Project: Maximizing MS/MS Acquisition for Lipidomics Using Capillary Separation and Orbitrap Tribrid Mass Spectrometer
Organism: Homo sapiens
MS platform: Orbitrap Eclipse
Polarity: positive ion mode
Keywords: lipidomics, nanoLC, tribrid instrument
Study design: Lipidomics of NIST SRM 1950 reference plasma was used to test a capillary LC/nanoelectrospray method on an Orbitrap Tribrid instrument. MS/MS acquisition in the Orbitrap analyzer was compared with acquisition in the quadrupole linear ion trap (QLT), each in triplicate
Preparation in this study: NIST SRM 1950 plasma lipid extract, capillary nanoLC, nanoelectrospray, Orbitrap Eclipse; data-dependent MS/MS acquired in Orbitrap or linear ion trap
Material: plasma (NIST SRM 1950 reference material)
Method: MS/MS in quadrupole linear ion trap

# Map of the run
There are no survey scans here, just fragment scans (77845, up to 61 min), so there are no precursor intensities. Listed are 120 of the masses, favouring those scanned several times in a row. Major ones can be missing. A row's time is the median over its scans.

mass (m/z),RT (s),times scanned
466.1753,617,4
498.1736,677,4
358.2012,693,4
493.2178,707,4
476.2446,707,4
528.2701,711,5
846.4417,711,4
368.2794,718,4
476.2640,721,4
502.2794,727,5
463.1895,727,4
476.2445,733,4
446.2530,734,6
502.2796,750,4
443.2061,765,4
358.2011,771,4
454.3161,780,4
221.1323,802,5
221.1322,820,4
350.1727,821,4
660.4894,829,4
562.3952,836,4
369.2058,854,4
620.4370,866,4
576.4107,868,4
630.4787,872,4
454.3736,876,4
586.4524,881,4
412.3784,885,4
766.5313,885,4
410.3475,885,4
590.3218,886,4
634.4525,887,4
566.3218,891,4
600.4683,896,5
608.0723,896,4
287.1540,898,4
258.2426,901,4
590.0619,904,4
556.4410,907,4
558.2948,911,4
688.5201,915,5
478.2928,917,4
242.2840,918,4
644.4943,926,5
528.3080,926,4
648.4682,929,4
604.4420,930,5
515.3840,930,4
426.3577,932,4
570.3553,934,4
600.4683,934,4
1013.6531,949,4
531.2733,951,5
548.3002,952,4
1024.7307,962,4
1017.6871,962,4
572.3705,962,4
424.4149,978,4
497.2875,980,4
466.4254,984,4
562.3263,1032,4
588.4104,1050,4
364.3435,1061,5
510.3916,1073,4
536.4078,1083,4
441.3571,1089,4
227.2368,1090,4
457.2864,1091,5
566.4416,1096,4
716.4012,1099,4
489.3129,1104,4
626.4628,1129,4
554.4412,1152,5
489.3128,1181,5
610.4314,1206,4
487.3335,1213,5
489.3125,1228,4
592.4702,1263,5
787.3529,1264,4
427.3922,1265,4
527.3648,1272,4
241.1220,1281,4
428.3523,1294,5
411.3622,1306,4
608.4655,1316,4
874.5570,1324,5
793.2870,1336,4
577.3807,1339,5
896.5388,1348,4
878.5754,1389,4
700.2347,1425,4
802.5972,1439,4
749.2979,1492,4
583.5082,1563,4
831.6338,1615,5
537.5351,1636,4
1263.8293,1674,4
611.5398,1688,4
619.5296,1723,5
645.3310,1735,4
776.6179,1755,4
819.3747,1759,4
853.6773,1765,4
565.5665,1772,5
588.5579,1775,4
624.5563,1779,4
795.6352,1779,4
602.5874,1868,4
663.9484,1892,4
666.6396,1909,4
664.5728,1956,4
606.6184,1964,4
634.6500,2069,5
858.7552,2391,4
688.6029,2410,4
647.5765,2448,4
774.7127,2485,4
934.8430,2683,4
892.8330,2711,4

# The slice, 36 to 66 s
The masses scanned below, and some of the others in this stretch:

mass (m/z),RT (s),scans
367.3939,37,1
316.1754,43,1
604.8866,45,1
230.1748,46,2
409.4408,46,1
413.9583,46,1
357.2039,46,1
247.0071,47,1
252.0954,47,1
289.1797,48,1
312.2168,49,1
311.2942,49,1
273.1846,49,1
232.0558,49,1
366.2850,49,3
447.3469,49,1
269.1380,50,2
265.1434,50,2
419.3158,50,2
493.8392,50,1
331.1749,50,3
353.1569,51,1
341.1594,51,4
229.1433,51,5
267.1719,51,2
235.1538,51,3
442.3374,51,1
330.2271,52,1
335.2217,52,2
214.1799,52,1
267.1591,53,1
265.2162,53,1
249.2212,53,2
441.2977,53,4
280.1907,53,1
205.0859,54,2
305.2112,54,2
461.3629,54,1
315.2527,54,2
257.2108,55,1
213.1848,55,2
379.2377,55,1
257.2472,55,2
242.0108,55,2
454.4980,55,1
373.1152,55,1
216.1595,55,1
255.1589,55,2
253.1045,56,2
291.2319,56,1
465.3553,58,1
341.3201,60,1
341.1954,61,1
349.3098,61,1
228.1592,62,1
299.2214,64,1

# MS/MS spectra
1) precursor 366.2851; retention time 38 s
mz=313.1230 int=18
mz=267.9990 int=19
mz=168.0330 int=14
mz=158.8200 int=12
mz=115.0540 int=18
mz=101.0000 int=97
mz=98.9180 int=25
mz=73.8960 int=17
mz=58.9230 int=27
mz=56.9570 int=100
No formula scored well. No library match.

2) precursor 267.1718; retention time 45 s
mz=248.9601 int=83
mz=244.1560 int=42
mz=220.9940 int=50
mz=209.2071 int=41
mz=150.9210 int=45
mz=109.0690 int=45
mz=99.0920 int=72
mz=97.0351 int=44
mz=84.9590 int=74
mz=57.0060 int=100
No formula scored well. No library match.

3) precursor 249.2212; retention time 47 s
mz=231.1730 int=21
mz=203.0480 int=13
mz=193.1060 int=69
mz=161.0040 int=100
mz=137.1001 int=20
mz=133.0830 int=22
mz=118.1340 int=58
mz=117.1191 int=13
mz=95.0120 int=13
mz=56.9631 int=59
No formula scored well. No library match.

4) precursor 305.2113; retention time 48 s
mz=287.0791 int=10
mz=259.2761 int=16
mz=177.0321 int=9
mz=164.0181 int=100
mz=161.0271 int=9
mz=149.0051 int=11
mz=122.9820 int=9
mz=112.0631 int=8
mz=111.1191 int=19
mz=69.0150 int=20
Tentative composition C19H29O3+. A better scan would help confirm this. Much of the strong signal is not assigned to this ion.

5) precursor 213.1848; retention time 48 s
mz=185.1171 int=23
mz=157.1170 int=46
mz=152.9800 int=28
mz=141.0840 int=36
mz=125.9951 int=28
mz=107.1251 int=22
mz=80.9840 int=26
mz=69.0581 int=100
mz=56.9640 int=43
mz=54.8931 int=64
Tentative composition C13H25O2+. Much of the strong signal is not assigned to this ion.

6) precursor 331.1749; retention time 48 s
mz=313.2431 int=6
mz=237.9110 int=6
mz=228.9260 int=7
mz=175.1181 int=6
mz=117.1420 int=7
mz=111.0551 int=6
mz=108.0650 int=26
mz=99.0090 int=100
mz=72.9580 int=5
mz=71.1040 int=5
No formula scored well. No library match.

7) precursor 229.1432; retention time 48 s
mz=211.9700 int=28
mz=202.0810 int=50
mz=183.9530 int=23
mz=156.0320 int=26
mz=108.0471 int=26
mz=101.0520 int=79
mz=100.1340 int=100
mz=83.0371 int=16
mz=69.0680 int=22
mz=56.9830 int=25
Tentative composition C12H21O4+. This ion alone may not settle the call. Much of the strong signal is not assigned to this ion.

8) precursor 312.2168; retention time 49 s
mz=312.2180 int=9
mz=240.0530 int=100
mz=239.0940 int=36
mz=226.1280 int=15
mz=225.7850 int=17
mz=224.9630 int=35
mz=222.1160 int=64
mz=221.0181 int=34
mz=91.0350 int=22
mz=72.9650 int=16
Tentative composition C17H30NO4+. This ion alone may not settle the call. Much of the strong signal is not assigned to this ion.

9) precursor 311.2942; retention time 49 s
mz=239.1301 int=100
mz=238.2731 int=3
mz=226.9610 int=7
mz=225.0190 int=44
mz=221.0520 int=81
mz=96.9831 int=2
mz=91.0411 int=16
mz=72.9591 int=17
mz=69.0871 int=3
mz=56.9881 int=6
Tentative composition C20H39O2+. Much of the strong signal is not assigned to this ion.

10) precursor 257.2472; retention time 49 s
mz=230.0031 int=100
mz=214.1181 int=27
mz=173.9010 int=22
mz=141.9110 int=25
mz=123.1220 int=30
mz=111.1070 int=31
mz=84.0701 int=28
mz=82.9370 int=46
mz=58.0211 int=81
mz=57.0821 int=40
Tentative composition C16H33O2+. This ion alone may not settle the call. Much of the strong signal is not assigned to this ion.

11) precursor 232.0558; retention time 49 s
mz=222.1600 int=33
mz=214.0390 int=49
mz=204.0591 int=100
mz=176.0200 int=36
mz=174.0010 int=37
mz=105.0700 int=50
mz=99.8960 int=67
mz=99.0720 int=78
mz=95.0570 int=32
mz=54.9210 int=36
Mass differences fit CO to 204.0591. No formula scored well. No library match.

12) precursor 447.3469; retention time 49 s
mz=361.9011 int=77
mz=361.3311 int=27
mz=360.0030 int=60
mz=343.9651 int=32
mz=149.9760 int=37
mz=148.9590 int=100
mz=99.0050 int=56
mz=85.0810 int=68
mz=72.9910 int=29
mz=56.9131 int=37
Tentative composition C28H47O4+. Much of the strong signal is not assigned to this ion.

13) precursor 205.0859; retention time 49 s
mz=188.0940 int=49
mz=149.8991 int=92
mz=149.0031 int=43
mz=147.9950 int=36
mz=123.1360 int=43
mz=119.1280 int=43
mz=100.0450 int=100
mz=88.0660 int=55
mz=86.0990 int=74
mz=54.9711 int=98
Tentative composition C12H13O3+. Much of the strong signal is not assigned to this ion.

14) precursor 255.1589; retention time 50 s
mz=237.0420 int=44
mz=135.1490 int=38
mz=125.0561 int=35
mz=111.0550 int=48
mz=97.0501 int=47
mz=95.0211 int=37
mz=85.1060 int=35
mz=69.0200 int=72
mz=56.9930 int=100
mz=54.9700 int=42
No formula scored well. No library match.

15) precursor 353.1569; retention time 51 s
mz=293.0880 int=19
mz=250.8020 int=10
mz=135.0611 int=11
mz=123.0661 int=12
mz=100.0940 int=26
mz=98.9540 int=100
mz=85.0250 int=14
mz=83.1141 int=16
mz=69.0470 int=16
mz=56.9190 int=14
No formula scored well. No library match.

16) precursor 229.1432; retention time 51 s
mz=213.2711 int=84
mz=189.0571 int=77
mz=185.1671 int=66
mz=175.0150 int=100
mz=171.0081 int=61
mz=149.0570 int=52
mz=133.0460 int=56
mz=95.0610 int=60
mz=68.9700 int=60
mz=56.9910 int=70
Tentative composition C12H21O4+. This ion alone may not settle the call. Much of the strong signal is not assigned to this ion.

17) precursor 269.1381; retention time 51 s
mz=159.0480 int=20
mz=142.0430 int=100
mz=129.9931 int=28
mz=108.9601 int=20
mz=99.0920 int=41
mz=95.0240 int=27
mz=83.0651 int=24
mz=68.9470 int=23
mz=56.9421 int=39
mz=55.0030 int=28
No formula scored well. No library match.

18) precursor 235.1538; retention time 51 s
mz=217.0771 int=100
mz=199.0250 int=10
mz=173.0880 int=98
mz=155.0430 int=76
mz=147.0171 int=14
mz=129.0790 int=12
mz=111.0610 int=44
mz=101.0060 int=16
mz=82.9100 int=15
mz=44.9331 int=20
Ion formula C11H23O5+; adduct and structure open. A better scan would help confirm this. Much of the strong signal is not assigned to this ion.

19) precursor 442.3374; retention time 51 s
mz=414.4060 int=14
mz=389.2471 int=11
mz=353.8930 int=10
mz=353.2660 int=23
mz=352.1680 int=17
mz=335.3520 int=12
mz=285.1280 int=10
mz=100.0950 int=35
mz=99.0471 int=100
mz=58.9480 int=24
No formula scored well. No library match.

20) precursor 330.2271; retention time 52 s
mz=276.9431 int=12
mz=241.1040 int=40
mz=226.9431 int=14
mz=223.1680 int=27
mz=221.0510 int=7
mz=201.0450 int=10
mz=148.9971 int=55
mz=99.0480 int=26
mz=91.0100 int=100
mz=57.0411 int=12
Tentative composition C17H32NO5+. Much of the strong signal is not assigned to this ion.

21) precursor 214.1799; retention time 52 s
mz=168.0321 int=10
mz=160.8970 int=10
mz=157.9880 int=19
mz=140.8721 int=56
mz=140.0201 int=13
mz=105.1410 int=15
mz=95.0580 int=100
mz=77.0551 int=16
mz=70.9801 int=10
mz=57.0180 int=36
Tentative composition C12H24NO2+. Much of the strong signal is not assigned to this ion.

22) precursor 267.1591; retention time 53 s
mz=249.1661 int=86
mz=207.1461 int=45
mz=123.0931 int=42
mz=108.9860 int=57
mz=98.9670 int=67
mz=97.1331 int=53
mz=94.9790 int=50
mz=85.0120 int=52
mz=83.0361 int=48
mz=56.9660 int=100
Tentative composition C15H23O4+. A better scan would help confirm this. Much of the strong signal is not assigned to this ion.

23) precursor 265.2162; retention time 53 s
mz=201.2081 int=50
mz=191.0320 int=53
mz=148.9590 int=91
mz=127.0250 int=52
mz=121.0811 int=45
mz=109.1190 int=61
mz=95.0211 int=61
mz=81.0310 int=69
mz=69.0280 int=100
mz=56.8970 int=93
No formula scored well. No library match.

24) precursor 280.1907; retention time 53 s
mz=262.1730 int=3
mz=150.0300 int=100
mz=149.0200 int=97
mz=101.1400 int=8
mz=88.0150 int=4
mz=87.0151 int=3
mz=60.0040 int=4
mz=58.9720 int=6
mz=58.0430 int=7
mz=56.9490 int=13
Tentative composition C16H26NO3+.

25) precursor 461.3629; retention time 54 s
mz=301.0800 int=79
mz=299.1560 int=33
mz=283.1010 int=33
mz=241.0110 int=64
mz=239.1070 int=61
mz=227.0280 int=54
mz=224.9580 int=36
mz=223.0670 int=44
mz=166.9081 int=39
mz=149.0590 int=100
Tentative composition C29H49O4+. Much of the strong signal is not assigned to this ion.

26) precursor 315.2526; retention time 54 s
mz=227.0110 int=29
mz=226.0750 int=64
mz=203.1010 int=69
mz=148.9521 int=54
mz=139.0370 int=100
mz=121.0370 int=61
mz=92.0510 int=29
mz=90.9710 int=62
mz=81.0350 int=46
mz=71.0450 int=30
Tentative composition C18H35O4+. A better scan would help confirm this. Much of the strong signal is not assigned to this ion.

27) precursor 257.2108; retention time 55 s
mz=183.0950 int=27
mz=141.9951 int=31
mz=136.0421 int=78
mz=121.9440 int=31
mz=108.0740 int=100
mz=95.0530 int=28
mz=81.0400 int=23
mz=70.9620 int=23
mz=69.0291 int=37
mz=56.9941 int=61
No formula scored well. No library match.

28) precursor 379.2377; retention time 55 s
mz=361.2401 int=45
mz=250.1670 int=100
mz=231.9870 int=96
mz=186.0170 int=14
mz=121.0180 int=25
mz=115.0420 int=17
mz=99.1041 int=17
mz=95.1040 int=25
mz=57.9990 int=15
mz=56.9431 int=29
Tentative composition C24H31N2O2+.

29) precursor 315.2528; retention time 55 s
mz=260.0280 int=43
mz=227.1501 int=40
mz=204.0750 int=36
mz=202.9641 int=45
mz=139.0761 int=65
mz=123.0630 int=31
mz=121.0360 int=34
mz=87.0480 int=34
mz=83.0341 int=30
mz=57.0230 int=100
Tentative composition C18H35O4+. A better scan would help confirm this. Much of the strong signal is not assigned to this ion.

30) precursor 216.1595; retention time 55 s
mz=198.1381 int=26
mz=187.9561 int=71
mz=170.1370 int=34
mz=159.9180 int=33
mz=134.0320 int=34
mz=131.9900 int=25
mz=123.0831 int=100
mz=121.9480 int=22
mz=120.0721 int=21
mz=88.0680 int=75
Tentative composition C11H22NO3+. Much of the strong signal is not assigned to this ion.

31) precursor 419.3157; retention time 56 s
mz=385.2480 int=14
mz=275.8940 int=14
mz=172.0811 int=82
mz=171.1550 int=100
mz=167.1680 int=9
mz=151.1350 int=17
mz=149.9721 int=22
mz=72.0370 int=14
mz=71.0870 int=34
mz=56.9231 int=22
Tentative composition C26H43O4+. Much of the strong signal is not assigned to this ion.

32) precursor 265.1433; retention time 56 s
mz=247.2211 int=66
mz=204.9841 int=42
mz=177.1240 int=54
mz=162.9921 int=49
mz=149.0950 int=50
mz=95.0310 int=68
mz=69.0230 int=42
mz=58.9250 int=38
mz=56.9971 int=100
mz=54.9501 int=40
Ion formula C15H21O4+; adduct and structure open.

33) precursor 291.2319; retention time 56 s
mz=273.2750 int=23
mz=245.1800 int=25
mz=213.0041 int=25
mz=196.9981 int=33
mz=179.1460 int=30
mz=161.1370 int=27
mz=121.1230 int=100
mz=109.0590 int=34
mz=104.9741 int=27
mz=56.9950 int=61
Tentative composition C19H31O2+. Much of the strong signal is not assigned to this ion.

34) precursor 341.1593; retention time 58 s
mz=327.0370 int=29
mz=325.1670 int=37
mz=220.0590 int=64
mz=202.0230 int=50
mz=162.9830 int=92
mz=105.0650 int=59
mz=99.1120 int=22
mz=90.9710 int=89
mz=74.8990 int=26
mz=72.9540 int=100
No formula scored well. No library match.

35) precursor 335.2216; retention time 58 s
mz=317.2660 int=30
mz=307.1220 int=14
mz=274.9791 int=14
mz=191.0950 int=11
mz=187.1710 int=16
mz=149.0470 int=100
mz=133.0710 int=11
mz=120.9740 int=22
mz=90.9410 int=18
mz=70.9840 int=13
Tentative composition C20H31O4+.

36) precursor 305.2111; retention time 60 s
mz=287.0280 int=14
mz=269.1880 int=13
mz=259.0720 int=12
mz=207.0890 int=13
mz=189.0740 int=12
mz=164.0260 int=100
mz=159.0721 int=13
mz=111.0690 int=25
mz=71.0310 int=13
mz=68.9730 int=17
Tentative composition C19H29O3+. Much of the strong signal is not assigned to this ion.

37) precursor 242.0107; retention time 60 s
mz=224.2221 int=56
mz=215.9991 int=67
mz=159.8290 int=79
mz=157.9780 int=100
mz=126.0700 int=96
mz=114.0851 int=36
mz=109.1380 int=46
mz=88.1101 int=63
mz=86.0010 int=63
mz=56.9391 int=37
No formula scored well. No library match.

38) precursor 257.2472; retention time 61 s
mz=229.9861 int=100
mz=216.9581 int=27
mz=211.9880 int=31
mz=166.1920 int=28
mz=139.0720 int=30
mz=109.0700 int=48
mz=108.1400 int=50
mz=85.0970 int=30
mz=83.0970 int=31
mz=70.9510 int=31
Tentative composition C16H33O2+. This ion alone may not settle the call. Much of the strong signal is not assigned to this ion.

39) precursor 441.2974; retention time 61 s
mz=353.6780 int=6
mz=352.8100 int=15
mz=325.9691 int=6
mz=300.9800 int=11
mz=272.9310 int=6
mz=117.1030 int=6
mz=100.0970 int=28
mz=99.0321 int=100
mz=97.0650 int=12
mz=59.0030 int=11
Tentative composition C26H42NaO4+. A better scan would help confirm this. Much of the strong signal is not assigned to this ion.

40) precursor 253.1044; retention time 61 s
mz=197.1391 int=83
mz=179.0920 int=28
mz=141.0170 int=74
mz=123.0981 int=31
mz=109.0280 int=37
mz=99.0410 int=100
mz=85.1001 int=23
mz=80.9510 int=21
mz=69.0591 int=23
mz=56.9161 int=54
No formula scored well. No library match.

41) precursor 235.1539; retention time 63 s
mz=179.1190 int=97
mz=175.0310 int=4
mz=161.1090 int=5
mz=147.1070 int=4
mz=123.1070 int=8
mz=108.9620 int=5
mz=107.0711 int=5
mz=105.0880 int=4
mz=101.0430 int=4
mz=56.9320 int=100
Ion formula C11H23O5+; adduct and structure open. A better scan would help confirm this.

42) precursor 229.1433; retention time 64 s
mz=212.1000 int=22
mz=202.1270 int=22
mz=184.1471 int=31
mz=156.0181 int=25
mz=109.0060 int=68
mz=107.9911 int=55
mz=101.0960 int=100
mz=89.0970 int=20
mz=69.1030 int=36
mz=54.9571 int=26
Tentative composition C12H21O4+. Much of the strong signal is not assigned to this ion.

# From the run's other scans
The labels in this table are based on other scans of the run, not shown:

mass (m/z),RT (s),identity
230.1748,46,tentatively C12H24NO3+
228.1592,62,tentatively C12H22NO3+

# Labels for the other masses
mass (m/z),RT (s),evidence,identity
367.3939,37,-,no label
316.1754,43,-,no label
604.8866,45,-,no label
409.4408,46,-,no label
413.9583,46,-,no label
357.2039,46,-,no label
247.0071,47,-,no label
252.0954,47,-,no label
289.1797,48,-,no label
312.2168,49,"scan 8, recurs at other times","tentatively C17H30NO4+ (the spectrum may be mixed) (perhaps background, or a peak's tail)"
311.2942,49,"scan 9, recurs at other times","tentatively C20H39O2+ (the spectrum may be mixed) (perhaps background, or a peak's tail)"
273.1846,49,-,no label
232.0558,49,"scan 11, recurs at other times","no label (perhaps background, or a peak's tail)"
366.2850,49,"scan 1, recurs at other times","no label (perhaps background, or a peak's tail)"
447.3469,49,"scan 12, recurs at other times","tentatively C28H47O4+ (the spectrum may be mixed) (perhaps background, or a peak's tail)"
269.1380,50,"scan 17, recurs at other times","no label (perhaps background, or a peak's tail)"
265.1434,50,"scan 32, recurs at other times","probably C15H21O4+ (perhaps background, or a peak's tail)"
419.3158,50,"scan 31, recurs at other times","tentatively C26H43O4+ (the spectrum may be mixed) (perhaps background, or a peak's tail)"
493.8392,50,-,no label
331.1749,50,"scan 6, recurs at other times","no label (perhaps background, or a peak's tail)"
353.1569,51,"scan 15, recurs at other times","no label (perhaps background, or a peak's tail)"
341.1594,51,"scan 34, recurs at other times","no label (perhaps background, or a peak's tail)"
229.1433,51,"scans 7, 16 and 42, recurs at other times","tentatively C12H21O4+ (the spectrum may be mixed) (perhaps background, or a peak's tail)"
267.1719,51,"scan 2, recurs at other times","no label (perhaps background, or a peak's tail)"
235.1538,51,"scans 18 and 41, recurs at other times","probably C11H23O5+ (the spectrum may be mixed) (perhaps background, or a peak's tail)"
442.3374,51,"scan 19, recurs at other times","no label (perhaps background, or a peak's tail)"
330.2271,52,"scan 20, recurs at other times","tentatively C17H32NO5+ (the spectrum may be mixed) (perhaps background, or a peak's tail)"
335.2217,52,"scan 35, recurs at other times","tentatively C20H31O4+ (perhaps background, or a peak's tail)"
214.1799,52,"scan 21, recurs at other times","tentatively C12H24NO2+ (the spectrum may be mixed) (perhaps background, or a peak's tail)"
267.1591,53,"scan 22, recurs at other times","tentatively C15H23O4+ (the spectrum may be mixed) (perhaps background, or a peak's tail)"
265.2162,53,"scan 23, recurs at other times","no label (perhaps background, or a peak's tail)"
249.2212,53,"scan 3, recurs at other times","no label (perhaps background, or a peak's tail)"
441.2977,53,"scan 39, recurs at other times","tentatively C26H42NaO4+ (the spectrum may be mixed) (perhaps background, or a peak's tail)"
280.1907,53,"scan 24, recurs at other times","tentatively C16H26NO3+ (perhaps background, or a peak's tail)"
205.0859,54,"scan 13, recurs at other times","tentatively C12H13O3+ (the spectrum may be mixed) (perhaps background, or a peak's tail)"
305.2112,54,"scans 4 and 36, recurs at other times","tentatively C19H29O3+ (the spectrum may be mixed) (perhaps background, or a peak's tail)"
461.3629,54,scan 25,tentatively C29H49O4+ (the spectrum may be mixed)
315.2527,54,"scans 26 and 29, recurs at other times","tentatively C18H35O4+ (the spectrum may be mixed) (perhaps background, or a peak's tail)"
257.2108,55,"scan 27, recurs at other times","no label (perhaps background, or a peak's tail)"
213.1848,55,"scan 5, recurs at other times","tentatively C13H25O2+ (the spectrum may be mixed) (perhaps background, or a peak's tail)"
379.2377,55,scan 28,tentatively C24H31N2O2+
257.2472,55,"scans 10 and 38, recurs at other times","tentatively C16H33O2+ (the spectrum may be mixed) (perhaps background, or a peak's tail)"
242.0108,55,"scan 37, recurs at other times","no label (perhaps background, or a peak's tail)"
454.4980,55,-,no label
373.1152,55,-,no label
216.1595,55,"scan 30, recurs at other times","tentatively C11H22NO3+ (the spectrum may be mixed) (perhaps background, or a peak's tail)"
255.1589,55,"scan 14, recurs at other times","no label (perhaps background, or a peak's tail)"
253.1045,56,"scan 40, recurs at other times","no label (perhaps background, or a peak's tail)"
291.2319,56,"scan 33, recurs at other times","tentatively C19H31O2+ (the spectrum may be mixed) (perhaps background, or a peak's tail)"
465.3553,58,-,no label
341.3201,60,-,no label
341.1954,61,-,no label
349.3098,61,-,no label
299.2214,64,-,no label